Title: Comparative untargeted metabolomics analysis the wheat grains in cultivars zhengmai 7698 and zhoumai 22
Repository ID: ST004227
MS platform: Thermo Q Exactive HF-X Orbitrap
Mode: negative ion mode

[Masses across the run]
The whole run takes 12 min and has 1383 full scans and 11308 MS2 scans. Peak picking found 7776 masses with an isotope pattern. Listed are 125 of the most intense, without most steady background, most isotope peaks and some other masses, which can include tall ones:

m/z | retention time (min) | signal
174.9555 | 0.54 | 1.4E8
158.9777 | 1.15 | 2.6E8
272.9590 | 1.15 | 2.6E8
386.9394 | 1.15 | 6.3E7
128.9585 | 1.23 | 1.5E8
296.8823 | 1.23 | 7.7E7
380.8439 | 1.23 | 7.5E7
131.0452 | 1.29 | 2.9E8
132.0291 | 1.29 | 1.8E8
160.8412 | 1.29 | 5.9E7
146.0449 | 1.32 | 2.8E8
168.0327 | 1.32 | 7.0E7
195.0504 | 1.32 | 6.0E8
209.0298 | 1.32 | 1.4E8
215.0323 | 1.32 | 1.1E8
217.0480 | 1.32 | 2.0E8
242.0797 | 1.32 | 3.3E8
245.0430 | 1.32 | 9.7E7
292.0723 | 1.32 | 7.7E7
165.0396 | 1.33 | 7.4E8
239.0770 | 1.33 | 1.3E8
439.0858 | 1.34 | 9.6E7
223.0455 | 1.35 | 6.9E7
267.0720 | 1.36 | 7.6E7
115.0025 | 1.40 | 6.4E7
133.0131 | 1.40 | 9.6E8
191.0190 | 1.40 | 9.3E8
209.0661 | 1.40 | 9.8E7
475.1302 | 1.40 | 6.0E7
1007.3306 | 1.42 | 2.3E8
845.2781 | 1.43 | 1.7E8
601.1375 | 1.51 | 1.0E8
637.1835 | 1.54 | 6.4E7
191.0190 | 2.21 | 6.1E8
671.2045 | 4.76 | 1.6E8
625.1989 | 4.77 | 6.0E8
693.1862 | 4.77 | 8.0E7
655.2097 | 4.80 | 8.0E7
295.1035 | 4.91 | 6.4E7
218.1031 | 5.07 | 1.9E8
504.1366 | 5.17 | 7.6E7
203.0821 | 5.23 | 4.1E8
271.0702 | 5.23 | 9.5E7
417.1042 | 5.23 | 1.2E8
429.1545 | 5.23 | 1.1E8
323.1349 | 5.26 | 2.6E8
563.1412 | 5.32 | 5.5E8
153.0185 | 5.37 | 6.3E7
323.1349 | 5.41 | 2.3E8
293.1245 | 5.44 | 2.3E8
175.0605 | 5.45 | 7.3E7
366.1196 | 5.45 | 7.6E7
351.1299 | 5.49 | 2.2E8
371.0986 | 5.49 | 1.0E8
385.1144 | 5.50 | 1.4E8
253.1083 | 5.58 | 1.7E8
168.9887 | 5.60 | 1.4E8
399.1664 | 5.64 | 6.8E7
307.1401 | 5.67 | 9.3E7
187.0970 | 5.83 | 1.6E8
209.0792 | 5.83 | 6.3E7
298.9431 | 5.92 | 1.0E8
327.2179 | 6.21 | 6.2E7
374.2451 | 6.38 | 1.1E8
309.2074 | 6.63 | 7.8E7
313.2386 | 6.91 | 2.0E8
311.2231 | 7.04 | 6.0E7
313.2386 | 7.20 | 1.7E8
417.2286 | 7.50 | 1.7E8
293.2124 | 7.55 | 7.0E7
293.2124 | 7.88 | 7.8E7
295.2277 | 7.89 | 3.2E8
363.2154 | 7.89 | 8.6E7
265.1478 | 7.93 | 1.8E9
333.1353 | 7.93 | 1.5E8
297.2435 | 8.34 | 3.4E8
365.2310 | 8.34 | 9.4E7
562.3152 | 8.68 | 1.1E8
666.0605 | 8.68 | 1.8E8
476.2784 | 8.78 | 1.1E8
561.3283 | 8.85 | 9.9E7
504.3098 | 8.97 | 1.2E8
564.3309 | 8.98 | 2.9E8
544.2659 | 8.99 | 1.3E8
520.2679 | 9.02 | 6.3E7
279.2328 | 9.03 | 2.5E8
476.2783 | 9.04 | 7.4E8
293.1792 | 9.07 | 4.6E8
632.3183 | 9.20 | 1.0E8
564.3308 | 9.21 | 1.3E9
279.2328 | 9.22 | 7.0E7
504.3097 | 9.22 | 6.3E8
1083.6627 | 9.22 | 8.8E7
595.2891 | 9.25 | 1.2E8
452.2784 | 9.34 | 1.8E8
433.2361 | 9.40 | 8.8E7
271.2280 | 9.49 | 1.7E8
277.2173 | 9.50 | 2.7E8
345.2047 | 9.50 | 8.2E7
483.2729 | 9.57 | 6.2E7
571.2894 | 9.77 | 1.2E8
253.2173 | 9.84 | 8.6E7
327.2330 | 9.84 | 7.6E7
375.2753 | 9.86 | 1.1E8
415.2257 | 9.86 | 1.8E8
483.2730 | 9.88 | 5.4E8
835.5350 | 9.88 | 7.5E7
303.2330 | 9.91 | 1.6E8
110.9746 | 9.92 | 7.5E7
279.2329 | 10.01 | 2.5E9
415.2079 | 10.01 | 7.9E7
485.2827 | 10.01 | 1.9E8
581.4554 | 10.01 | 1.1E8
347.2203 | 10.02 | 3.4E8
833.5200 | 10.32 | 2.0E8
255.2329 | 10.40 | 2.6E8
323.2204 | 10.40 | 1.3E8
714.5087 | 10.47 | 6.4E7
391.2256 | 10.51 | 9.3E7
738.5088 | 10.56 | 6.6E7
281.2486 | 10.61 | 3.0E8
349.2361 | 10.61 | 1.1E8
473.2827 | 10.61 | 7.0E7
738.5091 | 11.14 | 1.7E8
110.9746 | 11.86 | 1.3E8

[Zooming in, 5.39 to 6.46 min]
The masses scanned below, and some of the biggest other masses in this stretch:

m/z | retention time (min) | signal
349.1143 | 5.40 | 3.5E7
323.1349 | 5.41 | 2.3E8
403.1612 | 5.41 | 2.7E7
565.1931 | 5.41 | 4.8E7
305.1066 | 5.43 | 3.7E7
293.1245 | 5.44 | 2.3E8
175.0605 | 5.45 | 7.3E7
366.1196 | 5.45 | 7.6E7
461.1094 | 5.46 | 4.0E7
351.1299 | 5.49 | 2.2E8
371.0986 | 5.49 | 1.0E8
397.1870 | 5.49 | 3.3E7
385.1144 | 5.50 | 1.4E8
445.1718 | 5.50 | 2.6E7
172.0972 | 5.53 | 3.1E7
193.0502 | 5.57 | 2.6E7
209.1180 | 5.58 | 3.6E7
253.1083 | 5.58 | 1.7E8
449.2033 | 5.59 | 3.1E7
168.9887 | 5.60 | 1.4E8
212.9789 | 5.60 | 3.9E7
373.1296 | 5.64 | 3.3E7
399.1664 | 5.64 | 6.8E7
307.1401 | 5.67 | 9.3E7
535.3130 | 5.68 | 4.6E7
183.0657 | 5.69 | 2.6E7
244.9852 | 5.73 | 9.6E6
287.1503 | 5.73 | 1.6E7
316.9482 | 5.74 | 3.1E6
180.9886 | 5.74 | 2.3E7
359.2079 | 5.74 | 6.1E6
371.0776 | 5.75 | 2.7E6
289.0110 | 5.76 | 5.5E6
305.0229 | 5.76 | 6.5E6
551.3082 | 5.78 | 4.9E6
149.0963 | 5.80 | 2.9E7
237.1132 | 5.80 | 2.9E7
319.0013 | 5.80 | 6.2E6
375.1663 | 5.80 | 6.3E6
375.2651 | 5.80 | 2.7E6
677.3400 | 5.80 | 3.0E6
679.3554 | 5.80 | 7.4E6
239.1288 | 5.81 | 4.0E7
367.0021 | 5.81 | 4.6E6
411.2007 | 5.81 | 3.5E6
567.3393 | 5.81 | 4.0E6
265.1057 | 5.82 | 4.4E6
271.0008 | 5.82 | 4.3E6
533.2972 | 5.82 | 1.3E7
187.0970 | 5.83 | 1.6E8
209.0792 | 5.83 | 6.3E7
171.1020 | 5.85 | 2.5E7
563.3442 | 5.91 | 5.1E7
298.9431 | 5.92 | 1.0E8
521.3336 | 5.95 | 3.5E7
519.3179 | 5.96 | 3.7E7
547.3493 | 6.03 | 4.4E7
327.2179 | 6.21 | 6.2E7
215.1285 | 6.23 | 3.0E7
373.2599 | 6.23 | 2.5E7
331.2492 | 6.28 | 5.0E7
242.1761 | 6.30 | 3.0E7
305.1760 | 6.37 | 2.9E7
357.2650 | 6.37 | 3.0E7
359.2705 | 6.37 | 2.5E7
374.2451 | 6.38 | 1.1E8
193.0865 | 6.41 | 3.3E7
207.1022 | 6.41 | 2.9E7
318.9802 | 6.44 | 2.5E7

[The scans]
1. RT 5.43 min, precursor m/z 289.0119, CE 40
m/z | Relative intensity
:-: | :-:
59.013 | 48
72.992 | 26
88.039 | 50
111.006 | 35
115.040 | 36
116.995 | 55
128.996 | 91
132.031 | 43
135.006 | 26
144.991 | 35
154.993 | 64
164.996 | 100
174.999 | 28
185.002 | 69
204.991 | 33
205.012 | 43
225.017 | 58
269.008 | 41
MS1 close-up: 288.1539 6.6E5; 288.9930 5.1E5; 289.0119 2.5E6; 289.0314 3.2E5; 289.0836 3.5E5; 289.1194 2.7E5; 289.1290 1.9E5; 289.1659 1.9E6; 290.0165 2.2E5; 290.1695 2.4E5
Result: No confident formula. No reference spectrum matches. The spectrum may be mixed.

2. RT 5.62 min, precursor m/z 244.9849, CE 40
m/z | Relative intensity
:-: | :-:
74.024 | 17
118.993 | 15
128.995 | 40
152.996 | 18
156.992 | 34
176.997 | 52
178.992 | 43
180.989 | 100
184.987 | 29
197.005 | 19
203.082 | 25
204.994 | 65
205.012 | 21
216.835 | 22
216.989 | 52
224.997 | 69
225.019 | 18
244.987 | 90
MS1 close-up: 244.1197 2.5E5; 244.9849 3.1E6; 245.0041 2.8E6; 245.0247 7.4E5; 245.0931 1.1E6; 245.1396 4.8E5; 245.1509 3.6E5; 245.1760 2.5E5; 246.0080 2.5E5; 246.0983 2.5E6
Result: Losses from the precursor: CO to 216.989. No confident formula. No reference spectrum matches. The spectrum may be mixed.

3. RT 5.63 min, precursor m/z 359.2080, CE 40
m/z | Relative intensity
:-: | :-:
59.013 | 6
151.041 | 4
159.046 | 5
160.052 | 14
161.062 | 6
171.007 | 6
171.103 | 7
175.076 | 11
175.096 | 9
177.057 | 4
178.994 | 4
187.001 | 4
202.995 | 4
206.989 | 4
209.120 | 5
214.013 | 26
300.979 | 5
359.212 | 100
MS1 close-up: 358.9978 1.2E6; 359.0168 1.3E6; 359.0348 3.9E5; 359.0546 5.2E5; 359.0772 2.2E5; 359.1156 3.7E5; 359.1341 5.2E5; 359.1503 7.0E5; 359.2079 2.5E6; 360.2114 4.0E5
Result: No confident formula. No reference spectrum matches. The spectrum may be mixed.

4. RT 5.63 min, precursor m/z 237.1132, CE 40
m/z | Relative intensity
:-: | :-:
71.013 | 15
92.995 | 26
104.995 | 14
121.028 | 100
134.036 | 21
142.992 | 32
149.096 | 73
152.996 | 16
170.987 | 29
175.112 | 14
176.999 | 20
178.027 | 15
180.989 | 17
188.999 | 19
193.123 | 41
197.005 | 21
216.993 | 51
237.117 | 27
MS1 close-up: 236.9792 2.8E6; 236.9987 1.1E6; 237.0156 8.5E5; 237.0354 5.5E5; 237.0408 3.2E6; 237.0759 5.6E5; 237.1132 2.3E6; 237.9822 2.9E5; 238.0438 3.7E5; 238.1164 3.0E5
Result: Ion formula probably C13H17O4-. The spectrum may be mixed.

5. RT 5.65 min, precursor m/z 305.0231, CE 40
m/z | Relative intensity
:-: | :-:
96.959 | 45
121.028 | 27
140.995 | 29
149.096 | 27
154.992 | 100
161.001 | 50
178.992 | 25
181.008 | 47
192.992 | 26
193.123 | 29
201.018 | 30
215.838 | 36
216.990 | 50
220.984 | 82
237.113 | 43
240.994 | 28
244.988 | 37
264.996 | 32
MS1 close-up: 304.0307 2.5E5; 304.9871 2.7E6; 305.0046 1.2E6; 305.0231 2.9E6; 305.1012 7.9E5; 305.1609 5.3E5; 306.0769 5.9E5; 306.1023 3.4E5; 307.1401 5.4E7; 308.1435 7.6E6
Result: No confident formula. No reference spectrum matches. The spectrum may be mixed.

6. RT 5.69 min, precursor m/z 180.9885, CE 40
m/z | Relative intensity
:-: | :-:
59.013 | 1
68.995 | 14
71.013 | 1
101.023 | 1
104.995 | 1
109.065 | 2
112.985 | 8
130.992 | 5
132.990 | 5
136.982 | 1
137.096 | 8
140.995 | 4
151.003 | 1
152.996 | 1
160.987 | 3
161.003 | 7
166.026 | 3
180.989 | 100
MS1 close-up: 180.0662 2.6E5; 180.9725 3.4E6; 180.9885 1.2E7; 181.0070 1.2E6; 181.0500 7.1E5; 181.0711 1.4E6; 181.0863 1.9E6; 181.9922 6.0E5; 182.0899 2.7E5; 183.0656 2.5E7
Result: No confident formula. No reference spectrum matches.

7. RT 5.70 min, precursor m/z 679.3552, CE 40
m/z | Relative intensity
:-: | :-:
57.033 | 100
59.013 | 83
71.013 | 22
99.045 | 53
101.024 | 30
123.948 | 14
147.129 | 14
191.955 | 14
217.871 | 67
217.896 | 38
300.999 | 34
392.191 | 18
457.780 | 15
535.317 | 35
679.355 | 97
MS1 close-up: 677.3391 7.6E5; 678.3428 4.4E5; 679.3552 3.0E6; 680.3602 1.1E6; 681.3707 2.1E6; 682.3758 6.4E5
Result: No confident formula. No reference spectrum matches.

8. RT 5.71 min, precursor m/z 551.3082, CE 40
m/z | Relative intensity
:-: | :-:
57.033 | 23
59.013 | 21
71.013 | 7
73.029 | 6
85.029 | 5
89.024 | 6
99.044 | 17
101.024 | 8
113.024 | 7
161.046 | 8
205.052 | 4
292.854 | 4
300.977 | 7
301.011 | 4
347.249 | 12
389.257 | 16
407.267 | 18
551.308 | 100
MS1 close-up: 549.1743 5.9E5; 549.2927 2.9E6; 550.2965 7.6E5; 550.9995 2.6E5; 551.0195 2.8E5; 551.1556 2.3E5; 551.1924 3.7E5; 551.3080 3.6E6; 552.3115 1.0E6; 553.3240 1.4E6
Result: No confident formula. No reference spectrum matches.

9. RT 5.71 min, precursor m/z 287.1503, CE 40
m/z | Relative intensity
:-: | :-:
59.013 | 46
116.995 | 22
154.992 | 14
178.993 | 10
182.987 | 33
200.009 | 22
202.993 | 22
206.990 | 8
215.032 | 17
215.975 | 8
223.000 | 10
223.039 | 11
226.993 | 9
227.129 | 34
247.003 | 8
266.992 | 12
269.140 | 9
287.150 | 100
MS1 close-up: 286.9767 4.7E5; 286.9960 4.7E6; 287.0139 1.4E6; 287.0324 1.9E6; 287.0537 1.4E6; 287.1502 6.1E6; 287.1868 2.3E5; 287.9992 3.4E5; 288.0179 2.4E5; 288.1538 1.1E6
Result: Losses from the precursor: C2H4O2 to 227.129. No confident formula. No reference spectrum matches. The spectrum may be mixed.

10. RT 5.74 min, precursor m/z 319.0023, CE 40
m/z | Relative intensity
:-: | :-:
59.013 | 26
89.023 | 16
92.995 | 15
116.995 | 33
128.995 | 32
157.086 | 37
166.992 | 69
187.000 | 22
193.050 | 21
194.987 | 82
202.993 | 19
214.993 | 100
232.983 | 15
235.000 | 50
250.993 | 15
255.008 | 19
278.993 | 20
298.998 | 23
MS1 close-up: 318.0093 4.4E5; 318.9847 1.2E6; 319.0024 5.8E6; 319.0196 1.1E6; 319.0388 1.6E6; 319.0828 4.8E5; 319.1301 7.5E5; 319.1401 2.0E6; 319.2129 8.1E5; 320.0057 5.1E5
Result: No confident formula. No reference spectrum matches. The spectrum may be mixed.

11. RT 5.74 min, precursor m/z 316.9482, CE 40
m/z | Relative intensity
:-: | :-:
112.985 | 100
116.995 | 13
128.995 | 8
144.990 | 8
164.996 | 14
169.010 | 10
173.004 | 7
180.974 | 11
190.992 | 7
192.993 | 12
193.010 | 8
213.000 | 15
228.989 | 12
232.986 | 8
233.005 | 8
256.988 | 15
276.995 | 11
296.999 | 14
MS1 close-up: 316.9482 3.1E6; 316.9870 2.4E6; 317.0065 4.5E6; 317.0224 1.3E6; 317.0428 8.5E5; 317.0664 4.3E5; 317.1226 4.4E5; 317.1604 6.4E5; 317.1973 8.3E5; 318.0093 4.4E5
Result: Likely salt cluster ion: C5HO6F6Na2-. This scan alone may not settle the call. The spectrum may be mixed.

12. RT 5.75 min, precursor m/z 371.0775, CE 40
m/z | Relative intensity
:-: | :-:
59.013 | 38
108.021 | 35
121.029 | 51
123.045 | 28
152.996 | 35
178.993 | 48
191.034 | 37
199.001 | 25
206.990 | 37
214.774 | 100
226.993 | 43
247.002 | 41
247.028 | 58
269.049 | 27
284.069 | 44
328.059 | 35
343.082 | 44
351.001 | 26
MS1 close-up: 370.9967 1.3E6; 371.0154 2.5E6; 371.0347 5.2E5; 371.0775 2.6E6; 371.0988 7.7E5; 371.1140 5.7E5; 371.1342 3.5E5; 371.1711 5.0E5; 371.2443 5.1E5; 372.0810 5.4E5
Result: No confident formula. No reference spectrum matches. The spectrum may be mixed.

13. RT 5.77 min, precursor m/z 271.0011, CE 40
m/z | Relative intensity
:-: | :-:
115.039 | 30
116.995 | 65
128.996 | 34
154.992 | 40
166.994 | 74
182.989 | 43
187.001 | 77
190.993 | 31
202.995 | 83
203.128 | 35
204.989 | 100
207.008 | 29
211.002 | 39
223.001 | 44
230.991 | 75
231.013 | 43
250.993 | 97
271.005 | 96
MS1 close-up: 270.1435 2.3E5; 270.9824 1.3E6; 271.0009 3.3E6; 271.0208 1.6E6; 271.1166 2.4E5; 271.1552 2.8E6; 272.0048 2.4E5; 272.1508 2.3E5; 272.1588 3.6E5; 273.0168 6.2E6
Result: Losses from the precursor: HF to 250.993. No confident formula. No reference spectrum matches. The spectrum may be mixed.

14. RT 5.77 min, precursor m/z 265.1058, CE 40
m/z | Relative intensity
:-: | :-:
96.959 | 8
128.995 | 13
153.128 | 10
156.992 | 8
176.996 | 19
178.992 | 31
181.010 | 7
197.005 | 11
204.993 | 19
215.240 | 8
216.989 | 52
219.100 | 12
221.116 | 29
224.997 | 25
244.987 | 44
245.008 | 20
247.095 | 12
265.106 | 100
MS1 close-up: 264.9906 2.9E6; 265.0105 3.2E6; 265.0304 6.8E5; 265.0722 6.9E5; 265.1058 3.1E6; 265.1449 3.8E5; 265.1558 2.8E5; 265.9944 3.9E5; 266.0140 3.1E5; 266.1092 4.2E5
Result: The ion is C12H18NaO5-. This ion alone may not settle the call. The spectrum may be mixed.

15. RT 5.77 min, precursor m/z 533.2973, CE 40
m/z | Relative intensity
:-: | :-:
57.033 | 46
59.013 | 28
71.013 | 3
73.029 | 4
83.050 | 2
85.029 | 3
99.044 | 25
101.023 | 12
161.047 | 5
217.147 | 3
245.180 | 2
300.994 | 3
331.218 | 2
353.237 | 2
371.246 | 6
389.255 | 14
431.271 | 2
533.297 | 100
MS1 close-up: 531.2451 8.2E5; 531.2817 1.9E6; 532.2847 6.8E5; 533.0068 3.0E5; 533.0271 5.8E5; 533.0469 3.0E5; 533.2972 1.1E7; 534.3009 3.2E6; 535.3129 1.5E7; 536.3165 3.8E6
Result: No confident formula. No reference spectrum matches.

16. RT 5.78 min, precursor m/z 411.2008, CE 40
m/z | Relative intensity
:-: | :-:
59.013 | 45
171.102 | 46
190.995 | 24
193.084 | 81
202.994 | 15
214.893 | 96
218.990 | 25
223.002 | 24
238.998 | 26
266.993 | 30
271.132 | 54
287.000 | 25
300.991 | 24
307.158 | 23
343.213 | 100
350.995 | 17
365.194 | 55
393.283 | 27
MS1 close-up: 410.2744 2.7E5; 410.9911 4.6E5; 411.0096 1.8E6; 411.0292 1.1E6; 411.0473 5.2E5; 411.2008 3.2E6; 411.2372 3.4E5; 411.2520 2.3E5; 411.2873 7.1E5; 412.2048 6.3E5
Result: Losses from the precursor: CH2O2 to 365.194. No confident formula. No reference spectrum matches. The spectrum may be mixed.

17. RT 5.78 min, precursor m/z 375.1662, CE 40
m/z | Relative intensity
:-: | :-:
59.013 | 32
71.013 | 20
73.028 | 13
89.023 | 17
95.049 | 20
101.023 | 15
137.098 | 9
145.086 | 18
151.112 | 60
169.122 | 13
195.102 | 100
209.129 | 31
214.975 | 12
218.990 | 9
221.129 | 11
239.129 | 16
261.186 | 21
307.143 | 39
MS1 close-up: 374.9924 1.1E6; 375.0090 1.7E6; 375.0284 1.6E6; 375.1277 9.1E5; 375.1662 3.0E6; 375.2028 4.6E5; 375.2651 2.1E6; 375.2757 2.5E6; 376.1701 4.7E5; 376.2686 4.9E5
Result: C17H27O9-; most likely C17H28O9 as [M-H]-. No structure assigned. The spectrum may be mixed.
Peaks:
  m/z 59.013 C2H3O2-
  m/z 71.013 C3H3O2-
  m/z 73.028 C3H5O2-
  m/z 89.023 C3H5O3-
  m/z 95.049 C6H7O-
  m/z 101.023 C4H5O3-
  m/z 145.086 C7H13O3-
  m/z 151.112 C10H15O-
  m/z 169.122 C10H17O2-
  m/z 195.102 C11H15O3-

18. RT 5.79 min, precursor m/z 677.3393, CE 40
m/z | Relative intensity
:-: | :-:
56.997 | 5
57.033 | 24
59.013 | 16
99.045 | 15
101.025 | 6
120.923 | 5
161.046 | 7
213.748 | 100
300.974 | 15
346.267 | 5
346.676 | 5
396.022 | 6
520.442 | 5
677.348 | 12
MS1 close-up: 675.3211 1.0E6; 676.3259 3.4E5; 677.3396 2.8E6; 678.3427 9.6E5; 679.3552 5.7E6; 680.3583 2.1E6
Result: Ion formula probably C30H52F3O13-. This ion alone may not settle the call. Some main peaks are unassigned, so the spectrum may be mixed.

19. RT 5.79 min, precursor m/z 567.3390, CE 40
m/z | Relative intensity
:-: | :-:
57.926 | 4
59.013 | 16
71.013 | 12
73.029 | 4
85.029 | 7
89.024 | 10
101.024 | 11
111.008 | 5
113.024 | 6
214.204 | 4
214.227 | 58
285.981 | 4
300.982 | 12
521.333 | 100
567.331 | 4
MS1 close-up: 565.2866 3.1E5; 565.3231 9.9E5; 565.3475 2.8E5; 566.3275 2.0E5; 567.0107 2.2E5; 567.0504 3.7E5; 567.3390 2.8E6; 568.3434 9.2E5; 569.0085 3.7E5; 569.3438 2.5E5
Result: Ion formula probably C27H51O12-.

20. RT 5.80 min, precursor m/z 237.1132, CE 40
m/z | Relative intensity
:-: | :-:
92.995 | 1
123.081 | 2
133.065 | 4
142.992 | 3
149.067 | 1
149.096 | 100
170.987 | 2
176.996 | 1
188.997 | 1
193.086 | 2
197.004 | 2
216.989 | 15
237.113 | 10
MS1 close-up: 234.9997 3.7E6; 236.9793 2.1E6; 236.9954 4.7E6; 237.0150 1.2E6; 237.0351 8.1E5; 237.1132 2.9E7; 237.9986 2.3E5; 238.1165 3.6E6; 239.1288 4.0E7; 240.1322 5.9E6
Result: C13H17O4-; most likely C13H18O4 as [M-H]-. No structure assigned.
Peaks:
  m/z 149.096 C10H13O- loss of C3H4O3
  m/z 237.113 C13H17O4- precursor
Candidates for C13H18O4 [M-H]-, with the chance of each:
  C=CC=CC1(C)CC(C(=O)CC(C)O)C(=O)O1, p=12%
  not listed, p=88%

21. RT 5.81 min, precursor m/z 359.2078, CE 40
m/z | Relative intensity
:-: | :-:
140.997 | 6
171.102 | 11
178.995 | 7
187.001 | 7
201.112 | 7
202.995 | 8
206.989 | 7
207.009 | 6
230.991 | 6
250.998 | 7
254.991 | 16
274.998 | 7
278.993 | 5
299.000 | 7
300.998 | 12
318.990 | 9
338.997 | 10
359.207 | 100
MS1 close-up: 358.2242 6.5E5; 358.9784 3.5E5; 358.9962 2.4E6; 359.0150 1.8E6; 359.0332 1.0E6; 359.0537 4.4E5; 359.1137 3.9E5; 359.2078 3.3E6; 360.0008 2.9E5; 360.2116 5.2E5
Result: Ion formula probably C18H31O7-. The spectrum may be mixed.

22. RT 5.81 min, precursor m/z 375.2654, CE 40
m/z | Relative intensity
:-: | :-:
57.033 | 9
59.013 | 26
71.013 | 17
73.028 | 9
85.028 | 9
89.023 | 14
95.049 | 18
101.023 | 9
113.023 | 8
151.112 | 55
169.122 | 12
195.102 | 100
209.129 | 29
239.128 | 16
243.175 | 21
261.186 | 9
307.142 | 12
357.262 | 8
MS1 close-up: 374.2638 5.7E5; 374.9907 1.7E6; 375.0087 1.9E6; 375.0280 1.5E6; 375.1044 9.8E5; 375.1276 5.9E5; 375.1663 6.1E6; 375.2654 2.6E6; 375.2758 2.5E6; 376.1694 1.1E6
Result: No confident formula. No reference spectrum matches. The spectrum may be mixed.

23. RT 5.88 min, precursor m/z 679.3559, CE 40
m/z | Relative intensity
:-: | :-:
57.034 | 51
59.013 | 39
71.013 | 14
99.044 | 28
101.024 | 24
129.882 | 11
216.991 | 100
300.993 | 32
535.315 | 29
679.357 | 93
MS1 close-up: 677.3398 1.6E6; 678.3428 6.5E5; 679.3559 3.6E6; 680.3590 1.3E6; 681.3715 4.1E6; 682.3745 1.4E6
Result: No confident formula. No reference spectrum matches.

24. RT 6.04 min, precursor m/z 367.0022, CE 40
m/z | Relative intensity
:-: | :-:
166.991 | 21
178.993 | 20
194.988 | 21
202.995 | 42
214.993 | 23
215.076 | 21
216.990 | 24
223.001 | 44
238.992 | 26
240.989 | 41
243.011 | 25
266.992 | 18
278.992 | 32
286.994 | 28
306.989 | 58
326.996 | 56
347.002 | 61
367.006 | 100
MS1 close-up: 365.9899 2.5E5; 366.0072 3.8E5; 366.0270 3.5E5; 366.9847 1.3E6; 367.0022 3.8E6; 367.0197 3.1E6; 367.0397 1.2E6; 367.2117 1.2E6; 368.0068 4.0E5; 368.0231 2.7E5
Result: Likely metal adduct ion. The spectrum may be mixed.

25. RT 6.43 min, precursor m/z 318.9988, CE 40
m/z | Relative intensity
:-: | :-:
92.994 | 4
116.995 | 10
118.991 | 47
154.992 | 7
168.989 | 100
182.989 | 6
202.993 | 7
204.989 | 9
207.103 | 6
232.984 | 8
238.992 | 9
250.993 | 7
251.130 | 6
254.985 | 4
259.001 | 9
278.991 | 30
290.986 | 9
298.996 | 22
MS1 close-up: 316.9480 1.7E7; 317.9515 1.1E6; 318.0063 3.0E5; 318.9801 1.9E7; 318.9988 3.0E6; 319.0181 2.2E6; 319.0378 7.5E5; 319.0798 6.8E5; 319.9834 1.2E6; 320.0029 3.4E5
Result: Ranked ion formulas (unconfirmed): C8H7N4O8S-, score 0.32. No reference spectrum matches. The spectrum may be mixed.

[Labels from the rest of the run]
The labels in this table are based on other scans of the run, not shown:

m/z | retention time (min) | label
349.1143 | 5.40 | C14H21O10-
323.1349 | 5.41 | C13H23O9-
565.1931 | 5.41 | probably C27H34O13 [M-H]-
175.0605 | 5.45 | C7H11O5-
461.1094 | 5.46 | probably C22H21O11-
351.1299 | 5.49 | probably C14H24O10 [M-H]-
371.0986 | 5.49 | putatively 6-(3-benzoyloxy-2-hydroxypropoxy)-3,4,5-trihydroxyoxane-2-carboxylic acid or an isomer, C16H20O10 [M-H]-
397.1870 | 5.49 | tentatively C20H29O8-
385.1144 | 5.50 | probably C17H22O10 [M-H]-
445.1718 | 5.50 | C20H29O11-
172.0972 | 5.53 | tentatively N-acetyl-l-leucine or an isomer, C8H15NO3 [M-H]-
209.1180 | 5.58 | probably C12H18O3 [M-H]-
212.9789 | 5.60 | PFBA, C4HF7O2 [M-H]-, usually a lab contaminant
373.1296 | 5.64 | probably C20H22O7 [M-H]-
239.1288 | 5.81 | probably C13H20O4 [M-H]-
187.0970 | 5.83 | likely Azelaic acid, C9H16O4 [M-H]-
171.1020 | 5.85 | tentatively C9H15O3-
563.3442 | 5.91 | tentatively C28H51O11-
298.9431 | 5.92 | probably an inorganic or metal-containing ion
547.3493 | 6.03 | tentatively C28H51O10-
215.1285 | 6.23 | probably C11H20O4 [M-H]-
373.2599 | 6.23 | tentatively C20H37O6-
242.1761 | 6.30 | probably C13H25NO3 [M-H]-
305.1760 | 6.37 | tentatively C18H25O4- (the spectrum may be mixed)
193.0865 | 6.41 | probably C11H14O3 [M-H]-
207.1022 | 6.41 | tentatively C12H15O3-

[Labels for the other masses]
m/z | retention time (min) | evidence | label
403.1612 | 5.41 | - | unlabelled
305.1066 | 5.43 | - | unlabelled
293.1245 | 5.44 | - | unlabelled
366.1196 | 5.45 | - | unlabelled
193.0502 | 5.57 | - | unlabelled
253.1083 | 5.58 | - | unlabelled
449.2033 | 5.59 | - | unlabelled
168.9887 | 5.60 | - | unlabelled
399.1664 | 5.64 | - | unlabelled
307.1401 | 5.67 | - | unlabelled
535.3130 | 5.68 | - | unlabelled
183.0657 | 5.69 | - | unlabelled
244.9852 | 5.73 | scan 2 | unlabelled
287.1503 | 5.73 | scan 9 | unlabelled
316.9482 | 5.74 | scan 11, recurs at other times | probably a salt cluster ion (perhaps background, or a peak's tail)
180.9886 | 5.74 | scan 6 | unlabelled
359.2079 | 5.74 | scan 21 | tentatively C18H31O7- (the spectrum may be mixed)
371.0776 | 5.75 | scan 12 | unlabelled
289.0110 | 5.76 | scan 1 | unlabelled
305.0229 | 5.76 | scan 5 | unlabelled
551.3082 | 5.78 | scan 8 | unlabelled
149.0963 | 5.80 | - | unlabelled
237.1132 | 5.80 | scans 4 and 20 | probably C13H18O4 [M-H]-
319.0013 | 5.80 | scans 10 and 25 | unlabelled
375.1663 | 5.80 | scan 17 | probably C17H28O9 [M-H]- (the spectrum may be mixed)
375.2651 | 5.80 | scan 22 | unlabelled
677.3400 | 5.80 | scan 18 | tentatively C30H52F3O13- (the spectrum may be mixed)
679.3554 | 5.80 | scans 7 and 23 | unlabelled
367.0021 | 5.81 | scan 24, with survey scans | probably an isotope peak of 365.0044
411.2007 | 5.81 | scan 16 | unlabelled
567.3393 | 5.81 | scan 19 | tentatively C27H51O12-
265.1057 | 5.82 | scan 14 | probably C12H18NaO5- (the spectrum may be mixed)
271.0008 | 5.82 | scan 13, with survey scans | probably an isotope peak of 269.0021
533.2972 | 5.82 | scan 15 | unlabelled
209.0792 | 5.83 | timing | probably [M+Na-2H]- of the molecule that gives 187.0970 (likely Azelaic acid)
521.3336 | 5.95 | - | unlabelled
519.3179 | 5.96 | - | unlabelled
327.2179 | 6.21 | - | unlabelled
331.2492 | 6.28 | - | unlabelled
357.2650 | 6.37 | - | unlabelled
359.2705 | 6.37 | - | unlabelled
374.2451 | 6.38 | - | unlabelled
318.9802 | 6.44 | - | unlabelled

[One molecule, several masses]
- At 5.83 min, 2 masses probably come from one molecule, likely Azelaic acid (C9H16O4): 187.0970 [M-H]- and 209.0792 [M+Na-2H]-.